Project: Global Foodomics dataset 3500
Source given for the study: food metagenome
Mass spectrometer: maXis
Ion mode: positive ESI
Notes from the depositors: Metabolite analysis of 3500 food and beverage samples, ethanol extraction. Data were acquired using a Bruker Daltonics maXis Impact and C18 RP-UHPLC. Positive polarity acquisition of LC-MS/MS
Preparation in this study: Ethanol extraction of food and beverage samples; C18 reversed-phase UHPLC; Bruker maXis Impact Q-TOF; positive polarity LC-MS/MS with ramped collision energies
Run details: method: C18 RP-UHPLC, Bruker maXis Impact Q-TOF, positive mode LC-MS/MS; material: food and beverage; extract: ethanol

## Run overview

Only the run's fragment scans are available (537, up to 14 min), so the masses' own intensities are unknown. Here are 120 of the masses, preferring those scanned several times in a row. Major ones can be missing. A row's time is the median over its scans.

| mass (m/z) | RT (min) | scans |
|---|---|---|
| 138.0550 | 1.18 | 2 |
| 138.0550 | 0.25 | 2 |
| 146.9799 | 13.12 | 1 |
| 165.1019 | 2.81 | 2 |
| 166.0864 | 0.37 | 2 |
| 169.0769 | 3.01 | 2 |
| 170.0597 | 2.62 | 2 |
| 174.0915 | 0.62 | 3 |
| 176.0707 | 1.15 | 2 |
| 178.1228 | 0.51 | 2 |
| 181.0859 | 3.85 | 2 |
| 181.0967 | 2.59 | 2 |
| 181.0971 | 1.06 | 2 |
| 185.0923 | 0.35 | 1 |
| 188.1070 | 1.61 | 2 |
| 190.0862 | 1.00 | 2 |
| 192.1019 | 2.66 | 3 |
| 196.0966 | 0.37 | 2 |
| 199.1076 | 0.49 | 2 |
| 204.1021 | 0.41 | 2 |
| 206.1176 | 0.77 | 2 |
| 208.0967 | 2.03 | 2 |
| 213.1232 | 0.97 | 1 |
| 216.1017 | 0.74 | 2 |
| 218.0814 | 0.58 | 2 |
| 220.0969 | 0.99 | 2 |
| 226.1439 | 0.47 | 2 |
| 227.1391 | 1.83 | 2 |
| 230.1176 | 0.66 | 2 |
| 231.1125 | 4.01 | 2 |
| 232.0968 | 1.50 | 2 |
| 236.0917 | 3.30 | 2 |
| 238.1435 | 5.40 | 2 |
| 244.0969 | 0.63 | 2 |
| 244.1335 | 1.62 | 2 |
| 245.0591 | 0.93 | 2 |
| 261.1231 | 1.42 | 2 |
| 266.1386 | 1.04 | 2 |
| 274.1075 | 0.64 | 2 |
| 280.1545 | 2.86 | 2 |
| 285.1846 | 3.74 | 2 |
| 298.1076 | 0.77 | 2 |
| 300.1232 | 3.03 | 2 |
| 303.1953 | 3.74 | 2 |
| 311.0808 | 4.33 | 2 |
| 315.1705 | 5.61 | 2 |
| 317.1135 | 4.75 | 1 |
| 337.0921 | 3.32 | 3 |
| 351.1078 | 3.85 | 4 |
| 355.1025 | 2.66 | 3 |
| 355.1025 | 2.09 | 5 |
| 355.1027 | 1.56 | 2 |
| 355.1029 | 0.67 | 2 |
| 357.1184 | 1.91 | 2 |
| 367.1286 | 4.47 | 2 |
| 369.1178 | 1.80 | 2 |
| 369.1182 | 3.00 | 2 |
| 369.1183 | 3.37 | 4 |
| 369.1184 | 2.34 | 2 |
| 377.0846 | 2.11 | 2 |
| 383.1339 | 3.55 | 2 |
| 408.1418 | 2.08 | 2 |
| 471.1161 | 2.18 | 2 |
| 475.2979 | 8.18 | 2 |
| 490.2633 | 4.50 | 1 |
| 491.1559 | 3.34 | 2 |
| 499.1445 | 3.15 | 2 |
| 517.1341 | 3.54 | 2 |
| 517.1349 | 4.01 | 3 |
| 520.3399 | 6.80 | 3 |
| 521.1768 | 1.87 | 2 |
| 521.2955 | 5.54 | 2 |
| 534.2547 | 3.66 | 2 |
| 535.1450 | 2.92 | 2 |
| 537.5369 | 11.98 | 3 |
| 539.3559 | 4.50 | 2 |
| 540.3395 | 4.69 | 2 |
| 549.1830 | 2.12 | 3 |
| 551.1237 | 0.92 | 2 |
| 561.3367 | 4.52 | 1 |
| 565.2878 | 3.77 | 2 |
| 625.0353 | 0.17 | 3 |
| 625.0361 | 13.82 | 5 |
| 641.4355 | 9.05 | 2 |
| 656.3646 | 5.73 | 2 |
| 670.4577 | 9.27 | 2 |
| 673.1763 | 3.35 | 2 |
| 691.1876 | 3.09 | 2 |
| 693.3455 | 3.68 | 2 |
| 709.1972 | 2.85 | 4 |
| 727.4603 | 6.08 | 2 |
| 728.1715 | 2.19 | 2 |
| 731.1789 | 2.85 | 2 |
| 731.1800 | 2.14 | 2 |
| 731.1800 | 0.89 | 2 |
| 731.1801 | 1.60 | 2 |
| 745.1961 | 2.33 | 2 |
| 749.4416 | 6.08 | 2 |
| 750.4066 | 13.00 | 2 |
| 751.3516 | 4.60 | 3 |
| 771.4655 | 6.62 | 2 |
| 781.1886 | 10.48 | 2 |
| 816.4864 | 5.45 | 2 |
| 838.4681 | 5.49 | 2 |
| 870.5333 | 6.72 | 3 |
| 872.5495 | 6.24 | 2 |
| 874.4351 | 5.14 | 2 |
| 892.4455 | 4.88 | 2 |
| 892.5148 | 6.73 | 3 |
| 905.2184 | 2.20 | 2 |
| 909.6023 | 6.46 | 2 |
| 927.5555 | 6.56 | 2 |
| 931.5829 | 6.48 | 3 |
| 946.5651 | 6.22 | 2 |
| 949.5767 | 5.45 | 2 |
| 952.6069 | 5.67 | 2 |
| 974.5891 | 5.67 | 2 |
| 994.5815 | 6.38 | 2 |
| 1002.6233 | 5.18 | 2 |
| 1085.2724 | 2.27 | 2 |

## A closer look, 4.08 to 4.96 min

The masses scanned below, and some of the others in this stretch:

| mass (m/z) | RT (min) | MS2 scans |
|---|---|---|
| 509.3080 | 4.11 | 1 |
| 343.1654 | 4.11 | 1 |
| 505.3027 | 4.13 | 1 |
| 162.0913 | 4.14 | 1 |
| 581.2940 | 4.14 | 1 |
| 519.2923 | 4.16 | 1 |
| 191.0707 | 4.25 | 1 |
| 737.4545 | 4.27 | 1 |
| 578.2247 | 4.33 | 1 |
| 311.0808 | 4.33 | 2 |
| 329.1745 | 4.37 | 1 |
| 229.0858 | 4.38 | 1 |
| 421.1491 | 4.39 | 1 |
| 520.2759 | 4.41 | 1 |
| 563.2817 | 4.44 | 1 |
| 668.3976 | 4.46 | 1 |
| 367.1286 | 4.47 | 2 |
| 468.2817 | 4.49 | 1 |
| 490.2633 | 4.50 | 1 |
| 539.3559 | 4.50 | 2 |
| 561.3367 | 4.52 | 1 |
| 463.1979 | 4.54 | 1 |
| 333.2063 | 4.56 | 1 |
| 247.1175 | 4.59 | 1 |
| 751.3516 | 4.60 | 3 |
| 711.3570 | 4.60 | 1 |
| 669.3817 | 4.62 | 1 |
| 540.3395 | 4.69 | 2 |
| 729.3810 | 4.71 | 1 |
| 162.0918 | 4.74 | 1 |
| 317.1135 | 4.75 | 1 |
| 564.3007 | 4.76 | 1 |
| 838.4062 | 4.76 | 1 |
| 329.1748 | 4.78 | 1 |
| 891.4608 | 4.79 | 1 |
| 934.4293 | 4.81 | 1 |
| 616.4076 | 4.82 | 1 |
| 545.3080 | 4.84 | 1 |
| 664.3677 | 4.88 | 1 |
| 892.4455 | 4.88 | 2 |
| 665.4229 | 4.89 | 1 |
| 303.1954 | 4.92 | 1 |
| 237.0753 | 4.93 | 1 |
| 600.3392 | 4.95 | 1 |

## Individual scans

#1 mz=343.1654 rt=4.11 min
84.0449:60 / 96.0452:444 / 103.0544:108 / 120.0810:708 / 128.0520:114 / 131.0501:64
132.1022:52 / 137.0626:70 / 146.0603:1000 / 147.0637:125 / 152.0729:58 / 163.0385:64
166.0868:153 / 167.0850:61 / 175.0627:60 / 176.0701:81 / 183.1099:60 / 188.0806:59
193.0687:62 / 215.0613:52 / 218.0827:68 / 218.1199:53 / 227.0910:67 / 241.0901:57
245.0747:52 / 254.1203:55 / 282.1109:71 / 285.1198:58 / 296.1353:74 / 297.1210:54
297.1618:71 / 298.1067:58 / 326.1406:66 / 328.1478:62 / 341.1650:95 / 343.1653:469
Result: Ion C19H23N2O4+, likely [M+H]+ of C19H22N2O4; structure open. Confidence 0.81.
Fragment ions:
- 84.0449: C4H6NO+
- 96.0452: C5H6NO+
- 103.0544: C8H7+
- 120.0810: C8H10N+
- 131.0501: C9H7O+
- 132.1022: C6H14NO2+
- 146.0603: C9H8NO+
- 163.0385: C9H7O3+
- 166.0868: C9H12NO2+
- 167.0850: C13H11+
- 176.0701: C10H10NO2+
- 298.1067: C17H16NO4+ (loss of C2H7N)
- 343.1653: C19H23N2O4+ (precursor)

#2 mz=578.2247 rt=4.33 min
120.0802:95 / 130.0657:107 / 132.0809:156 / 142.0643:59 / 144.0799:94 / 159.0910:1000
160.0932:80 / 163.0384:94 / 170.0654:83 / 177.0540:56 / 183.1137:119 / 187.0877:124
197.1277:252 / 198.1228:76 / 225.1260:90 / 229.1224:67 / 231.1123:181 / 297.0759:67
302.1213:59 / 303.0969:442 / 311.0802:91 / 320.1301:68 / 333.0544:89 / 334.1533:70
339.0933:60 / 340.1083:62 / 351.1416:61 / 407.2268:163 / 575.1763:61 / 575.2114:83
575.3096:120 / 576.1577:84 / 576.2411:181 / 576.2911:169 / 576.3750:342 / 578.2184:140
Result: Ion C29H32N5O8+, likely [M+H]+ of C29H31N5O8; structure open. Confidence 0.90. Likely class: Polypeptides.
Candidates for C29H31N5O8 [M+H]+, with the chance of each:
- 12% O=C(O)CC(NC(=O)C(Cc1c[nH]c2ccccc12)NC(=O)C(Cc1ccccc1)NC(=O)C1CCC(=O)N1)C(=O)O (in silico)
- 88% other
Fragment ions:
- 120.0802: C8H10N+
- 130.0657: C9H8N+
- 132.0809: C9H10N+
- 142.0643: C10H8N+
- 144.0799: C10H10N+
- 159.0910: C10H11N2+
- 163.0384: C9H7O3+
- 170.0654: C4H12NO6+
- 177.0540: C10H9O3+
- 183.1137: C9H15N2O2+
- 197.1277: C10H17N2O2+
- 198.1228: C9H16N3O2+
- 229.1224: C15H17O2+
- 231.1123: C13H15N2O2+
- 297.0759: C17H13O5+
- 303.0969: C15H15N2O5+
- 339.0933: C13H15N4O7+
- 340.1083: C21H14N3O2+
- 578.2184: C29H32N5O8+ (precursor)

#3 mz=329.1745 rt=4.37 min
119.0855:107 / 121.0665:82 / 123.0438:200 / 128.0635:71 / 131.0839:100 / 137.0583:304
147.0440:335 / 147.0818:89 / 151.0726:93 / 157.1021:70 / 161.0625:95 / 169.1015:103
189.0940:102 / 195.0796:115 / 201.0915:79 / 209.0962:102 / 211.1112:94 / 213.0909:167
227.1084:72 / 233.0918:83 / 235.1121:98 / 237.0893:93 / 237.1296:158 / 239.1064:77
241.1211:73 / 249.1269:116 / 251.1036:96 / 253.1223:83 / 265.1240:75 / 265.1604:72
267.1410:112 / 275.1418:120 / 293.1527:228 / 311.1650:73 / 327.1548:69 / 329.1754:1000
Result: Ion C20H25O4+, likely [M+H]+ of C20H24O4; structure open.

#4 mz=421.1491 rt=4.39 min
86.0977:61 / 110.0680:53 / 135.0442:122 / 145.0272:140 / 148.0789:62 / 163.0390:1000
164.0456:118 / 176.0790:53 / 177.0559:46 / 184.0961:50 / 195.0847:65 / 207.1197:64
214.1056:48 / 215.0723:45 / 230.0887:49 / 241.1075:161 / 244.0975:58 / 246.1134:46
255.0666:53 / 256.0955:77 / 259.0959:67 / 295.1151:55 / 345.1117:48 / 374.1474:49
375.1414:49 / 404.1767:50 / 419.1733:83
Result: Tentative composition C21H25O9+. A better scan would help confirm this. Confidence 0.89.
Fragment ions:
- 135.0442: C8H7O2+
- 163.0390: C9H7O3+
- 241.1075: C12H17O5+
- 259.0959: C15H15O4+

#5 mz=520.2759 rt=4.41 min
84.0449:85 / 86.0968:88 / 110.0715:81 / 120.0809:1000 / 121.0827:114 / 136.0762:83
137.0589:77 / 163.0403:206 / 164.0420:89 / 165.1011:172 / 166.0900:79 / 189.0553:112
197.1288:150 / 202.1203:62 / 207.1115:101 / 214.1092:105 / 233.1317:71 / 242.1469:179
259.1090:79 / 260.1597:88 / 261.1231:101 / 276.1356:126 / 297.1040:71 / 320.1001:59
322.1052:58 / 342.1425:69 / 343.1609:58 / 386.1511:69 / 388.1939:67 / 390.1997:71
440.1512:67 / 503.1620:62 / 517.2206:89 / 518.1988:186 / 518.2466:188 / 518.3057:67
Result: Tentative composition C25H38N5O7+. Confidence 0.53.
Fragment ions:
- 84.0449: C4H6NO+
- 86.0968: C5H12N+
- 110.0715: C5H8N3+
- 120.0809: C8H10N+
- 136.0762: C8H10NO+
- 137.0589: C8H9O2+
- 165.1011: C7H11N5+•
- 189.0553: C11H9O3+
- 197.1288: C10H17N2O2+
- 207.1115: C9H13N5O+•
- 214.1092: C11H12N5+
- 233.1317: C18H17+
- 260.1597: C11H22N3O4+
- 261.1231: C14H17N2O3+
- 276.1356: C16H20O4+•
- 343.1609: C14H23N4O6+
- 390.1997: C15H28N5O7+

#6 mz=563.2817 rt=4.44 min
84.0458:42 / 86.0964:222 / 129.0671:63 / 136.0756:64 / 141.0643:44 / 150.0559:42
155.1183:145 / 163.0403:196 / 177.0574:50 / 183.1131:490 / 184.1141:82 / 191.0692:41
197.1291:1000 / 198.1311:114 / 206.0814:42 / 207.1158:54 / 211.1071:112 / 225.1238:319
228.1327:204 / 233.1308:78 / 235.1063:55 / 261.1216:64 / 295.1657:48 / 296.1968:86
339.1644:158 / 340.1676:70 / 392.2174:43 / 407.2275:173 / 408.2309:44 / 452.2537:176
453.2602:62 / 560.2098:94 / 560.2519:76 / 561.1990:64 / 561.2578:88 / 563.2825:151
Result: Small ions: 155.1183 C8H15N2O+, 136.0756 C8H10NO+, 86.0964 C5H12N+. Often a marker: 86.0964 (leucine or isoleucine immonium); isomers are possible. No formula scored well. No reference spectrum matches.

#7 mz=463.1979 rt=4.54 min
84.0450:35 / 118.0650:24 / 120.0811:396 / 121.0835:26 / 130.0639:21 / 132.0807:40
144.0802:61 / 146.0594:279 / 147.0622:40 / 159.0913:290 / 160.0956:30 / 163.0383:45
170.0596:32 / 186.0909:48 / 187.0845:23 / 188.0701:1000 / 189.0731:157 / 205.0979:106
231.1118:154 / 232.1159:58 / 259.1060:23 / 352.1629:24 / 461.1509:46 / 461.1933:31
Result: Ion C25H27N4O5+, likely [M+H]+ of C25H26N4O5; structure open. Confidence 0.89. Likely class: Carboxylic acids and derivatives.
Candidates for C25H26N4O5 [M+H]+, with the chance of each:
- 18% O=C1CCC(C(=O)NC(Cc2ccccc2)C(=O)NC(Cc2c[nH]c3ccccc23)C(=O)O)N1 (in silico)
- 10% O=C(CCC1NC(=O)C(Cc2ccccc2)NC1=O)NC(Cc1c[nH]c2ccccc12)C(=O)O
- 72% other
Fragment ions:
- 120.0811: C8H10N+
- 144.0802: C10H10N+
- 146.0594: C9H8NO+
- 159.0913: C10H11N2+
- 163.0383: C9H7O3+
- 186.0909: C12H12NO+
- 188.0701: C11H10NO2+
- 205.0979: C11H13N2O2+
- 231.1118: C13H15N2O2+

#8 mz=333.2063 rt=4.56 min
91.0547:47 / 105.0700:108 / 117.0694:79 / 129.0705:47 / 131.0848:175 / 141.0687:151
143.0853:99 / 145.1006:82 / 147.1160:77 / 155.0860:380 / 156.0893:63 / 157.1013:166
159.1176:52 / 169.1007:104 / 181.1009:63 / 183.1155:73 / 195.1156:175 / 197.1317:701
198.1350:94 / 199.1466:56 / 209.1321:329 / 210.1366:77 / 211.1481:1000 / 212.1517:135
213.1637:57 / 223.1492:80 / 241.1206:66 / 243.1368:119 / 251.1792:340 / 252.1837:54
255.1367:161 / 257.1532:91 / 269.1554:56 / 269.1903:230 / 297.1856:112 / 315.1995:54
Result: Ion C20H29O4+, likely [M+H]+ of C20H28O4; structure open. Confidence 0.79.
Candidates for C20H28O4 [M+H]+, with the chance of each:
- 15% CC(C)(O)c1ccc2c(c1)C(O)CC1C(C)(C(=O)O)CCCC21C
- 4% CC12CCC3C(C(C(=O)O)C=C4CC(O)CCC43C)C1CCC2=O
- 81% other
Fragment ions:
- 91.0547: C7H7+
- 105.0700: C8H9+
- 117.0694: C9H9+
- 129.0705: C10H9+
- 131.0848: C10H11+
- 143.0853: C11H11+
- 145.1006: C11H13+
- 147.1160: C11H15+
- 155.0860: C12H11+
- 157.1013: C12H13+
- 159.1176: C12H15+
- 169.1007: C13H13+
- 181.1009: C14H13+
- 197.1317: C15H17+
- 211.1481: C16H19+
- 213.1637: C16H21+
- 251.1792: C19H23+
- 257.1532: C17H21O2+ (loss of C3H8O2)
- 269.1903: C19H25O+ (loss of CH2O2 + H2O)
- 297.1856: C20H25O2+ (loss of 2 H2O)

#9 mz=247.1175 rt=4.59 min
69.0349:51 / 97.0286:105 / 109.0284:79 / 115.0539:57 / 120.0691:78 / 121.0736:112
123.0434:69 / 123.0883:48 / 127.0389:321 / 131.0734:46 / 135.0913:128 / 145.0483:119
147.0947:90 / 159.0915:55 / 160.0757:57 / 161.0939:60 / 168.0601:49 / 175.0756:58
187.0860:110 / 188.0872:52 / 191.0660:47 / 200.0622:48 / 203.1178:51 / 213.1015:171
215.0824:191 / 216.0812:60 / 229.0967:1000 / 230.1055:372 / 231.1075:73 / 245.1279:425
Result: Small ions: 159.0915 C10H11N2+, 135.0913 C8H11N2+, 127.0389 C6H7O3+, 97.0286 C5H5O2+. No formula scored well. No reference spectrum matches.

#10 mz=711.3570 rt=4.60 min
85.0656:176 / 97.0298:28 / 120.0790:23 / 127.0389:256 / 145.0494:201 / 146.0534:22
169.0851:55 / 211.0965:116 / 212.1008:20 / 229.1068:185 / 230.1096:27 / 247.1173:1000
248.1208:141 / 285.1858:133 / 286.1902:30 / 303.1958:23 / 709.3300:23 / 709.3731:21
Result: Tentative composition C36H55O14+. Confidence 0.56.
Fragment ions:
- 85.0656: C5H9O+
- 127.0389: C6H7O3+
- 145.0494: C6H9O4+
- 169.0851: C9H13O3+
- 211.0965: C11H15O4+
- 229.1068: C11H17O5+
- 247.1173: C11H19O6+
- 285.1858: C19H25O2+

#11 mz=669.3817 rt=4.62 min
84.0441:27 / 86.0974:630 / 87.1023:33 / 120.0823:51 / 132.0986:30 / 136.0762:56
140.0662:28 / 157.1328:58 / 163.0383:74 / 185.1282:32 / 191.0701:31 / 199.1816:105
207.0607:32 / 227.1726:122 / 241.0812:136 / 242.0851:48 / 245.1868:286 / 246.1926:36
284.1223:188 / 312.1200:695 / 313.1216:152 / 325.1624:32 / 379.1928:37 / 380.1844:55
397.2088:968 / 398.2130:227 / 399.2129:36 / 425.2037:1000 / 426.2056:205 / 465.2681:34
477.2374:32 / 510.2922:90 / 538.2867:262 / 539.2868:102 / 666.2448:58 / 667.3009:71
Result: Ion C31H53N6O10+, likely [M+H]+ of C31H52N6O10; structure open. Confidence 0.77.
Fragment ions:
- 86.0974: C5H12N+
- 136.0762: C8H10NO+
- 157.1328: C8H17N2O+
- 163.0383: C9H7O3+
- 241.0812: C10H13N2O5+
- 245.1868: C12H25N2O3+
- 397.2088: C18H29N4O6+
- 425.2037: C19H29N4O7+
- 510.2922: C24H40N5O7+
- 538.2867: C25H40N5O8+

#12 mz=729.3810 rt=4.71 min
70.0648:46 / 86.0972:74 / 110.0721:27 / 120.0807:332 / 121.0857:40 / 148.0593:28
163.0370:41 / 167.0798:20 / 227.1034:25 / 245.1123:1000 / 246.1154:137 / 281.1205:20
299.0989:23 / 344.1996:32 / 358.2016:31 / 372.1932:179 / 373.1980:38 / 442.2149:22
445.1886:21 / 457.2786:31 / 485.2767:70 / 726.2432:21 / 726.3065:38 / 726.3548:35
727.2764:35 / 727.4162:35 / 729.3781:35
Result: Ion C36H53N6O10+, likely [M+H]+ of C36H52N6O10; structure open. Confidence 0.73. Likely class: Polypeptides.
Fragment ions:
- 70.0648: C4H8N+
- 86.0972: C5H12N+
- 120.0807: C8H10N+
- 245.1123: C10H17N2O5+
- 372.1932: C22H28O5+•
- 485.2767: C26H37N4O5+
- 729.3781: C36H53N6O10+ (precursor)

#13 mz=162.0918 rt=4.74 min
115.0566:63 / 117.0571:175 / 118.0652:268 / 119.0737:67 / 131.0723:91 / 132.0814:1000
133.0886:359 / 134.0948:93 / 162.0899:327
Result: Ion C10H12NO+, likely [M+H]+ of C10H11NO; structure open. Confidence 0.90.
Fragment ions:
- 117.0571: C8H7N+•
- 118.0652: C8H8N+ (loss of C2H4O)
- 132.0814: C9H10N+ (loss of CH2O)
- 162.0899: C10H12NO+ (precursor)

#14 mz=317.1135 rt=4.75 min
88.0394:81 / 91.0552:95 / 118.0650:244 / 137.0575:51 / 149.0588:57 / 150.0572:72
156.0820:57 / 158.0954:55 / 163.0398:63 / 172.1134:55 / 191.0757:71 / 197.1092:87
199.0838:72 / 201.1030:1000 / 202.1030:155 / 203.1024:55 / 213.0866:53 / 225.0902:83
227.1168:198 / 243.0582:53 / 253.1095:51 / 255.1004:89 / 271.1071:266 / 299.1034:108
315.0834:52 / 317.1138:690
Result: Tentative composition C16H17N2O5+. Confidence 0.73. Likely class: Carboxylic acids and derivatives.
Candidates for C16H16N2O5 [M+H]+, with the chance of each:
- 11% CCC1=NC(=Cc2ccccc2)C(=O)N1C(CC(=O)O)C(=O)O (in silico)
- 89% other
Fragment ions:
- 88.0394: C3H6NO2+
- 91.0552: C7H7+
- 118.0650: C8H8N+
- 149.0588: C9H9O2+
- 158.0954: C11H12N+
- 163.0398: C9H7O3+
- 201.1030: C12H13N2O+
- 213.0866: C9H13N2O4+
- 225.0902: C15H13O2+ (loss of CH4N2O3)
- 271.1071: C15H15N2O3+ (loss of CH2O2)
- 299.1034: C16H15N2O4+ (loss of H2O)
- 317.1138: C16H17N2O5+ (precursor)

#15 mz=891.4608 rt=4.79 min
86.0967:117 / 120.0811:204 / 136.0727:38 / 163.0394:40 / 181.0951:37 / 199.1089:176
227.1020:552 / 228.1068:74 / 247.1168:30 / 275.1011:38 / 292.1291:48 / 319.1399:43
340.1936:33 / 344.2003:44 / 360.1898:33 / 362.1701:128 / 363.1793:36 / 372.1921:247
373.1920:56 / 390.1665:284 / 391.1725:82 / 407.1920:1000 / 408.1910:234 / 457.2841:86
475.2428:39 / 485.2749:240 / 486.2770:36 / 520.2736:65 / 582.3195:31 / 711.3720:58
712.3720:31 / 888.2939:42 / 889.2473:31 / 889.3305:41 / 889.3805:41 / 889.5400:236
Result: Small ions: 120.0811 C8H10N+, 86.0967 C5H12N+. Often a marker: 120.0811 (phenylalanine immonium); isomers are possible. No formula scored well. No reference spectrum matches.

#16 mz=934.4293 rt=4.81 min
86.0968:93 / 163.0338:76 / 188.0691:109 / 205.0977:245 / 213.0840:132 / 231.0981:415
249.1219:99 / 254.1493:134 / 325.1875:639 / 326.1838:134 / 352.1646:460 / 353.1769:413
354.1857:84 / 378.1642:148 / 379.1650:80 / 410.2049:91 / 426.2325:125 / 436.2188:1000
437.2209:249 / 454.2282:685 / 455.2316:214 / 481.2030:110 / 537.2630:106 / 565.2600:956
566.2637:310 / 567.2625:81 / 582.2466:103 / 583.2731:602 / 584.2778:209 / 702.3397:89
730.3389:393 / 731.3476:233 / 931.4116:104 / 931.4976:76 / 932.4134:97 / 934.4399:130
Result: Tentative composition C45H60N9O13+. Confidence 0.65.
Fragment ions:
- 86.0968: C5H12N+
- 188.0691: C9H8N4O+•
- 205.0977: C11H13N2O2+
- 254.1493: C12H20N3O3+
- 326.1838: C15H20N9+
- 354.1857: C25H24NO+
- 378.1642: C14H20N9O4+
- 379.1650: C22H23N2O4+
- 426.2325: C18H36NO10+
- 934.4399: C45H60N9O13+ (precursor)

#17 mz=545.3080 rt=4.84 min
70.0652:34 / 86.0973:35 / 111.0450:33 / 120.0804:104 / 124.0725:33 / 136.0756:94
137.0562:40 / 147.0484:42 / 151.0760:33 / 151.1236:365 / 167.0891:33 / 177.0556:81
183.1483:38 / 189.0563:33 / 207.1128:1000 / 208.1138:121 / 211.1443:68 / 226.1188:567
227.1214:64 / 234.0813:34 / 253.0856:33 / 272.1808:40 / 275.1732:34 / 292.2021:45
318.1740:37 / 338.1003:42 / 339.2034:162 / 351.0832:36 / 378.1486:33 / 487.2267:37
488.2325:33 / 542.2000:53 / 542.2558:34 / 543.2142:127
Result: Small ions: 136.0756 C8H10NO+, 120.0804 C8H10N+. No formula scored well. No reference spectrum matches.

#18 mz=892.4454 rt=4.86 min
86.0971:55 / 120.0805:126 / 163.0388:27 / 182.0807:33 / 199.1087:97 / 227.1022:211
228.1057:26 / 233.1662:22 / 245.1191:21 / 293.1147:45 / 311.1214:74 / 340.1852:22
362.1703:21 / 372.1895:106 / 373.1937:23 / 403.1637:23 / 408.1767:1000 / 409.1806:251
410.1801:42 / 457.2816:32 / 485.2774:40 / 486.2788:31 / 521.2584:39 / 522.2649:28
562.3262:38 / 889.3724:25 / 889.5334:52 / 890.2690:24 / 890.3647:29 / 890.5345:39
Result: Ion C45H62N7O12+, likely [M+H]+ of C45H61N7O12; structure open. Confidence 0.77.
Fragment ions:
- 86.0971: C5H12N+
- 120.0805: C8H10N+
- 199.1087: C9H15N2O3+
- 227.1022: C10H15N2O4+
- 293.1147: C15H13N6O+

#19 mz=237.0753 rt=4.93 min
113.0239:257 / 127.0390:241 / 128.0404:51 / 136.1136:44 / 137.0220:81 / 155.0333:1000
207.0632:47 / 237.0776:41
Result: Small ions: 127.0390 C6H7O3+, 113.0239 C5H5O3+. No formula scored well. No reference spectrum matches.

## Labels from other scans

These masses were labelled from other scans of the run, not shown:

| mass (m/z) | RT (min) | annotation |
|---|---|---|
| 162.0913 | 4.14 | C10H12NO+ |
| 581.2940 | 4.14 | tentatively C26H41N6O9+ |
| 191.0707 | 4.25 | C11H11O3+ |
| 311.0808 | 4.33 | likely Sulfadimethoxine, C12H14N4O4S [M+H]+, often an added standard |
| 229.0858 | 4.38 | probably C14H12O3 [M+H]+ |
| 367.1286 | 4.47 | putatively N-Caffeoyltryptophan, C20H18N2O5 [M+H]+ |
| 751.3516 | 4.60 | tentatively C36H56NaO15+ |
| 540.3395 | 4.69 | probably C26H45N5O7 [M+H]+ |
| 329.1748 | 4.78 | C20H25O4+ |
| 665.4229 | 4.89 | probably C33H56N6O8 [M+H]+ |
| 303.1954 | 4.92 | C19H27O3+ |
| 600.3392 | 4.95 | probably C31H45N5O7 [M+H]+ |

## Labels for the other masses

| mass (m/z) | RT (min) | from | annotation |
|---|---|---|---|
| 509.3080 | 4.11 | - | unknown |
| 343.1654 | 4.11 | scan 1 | probably C19H22N2O4 [M+H]+ |
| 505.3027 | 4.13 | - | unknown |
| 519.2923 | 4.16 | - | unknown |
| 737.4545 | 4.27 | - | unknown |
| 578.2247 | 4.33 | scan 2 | probably C29H31N5O8 [M+H]+ |
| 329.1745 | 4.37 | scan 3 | probably C20H24O4 [M+H]+ |
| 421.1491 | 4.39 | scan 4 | tentatively C21H25O9+ |
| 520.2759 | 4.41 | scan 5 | tentatively C25H38N5O7+ |
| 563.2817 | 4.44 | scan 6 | unknown |
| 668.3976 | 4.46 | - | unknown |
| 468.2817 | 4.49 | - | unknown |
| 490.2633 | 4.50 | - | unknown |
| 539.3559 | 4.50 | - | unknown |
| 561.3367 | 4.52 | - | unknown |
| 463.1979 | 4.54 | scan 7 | probably C25H26N4O5 [M+H]+ |
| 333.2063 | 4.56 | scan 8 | probably C20H28O4 [M+H]+ |
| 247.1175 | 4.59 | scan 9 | unknown |
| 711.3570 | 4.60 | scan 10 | tentatively C36H55O14+ |
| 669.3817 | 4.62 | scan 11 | probably C31H52N6O10 [M+H]+ |
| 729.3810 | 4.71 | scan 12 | probably C36H52N6O10 [M+H]+ |
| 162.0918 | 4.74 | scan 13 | probably C10H11NO [M+H]+ |
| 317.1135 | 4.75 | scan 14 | tentatively C16H17N2O5+ |
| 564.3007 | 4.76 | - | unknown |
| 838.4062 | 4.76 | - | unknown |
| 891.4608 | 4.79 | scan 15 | unknown |
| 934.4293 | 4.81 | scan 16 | tentatively C45H60N9O13+ |
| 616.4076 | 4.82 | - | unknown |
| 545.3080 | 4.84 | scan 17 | unknown |
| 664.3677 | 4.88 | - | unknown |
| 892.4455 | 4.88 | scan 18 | probably C45H61N7O12 [M+H]+ |
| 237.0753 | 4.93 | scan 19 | unknown |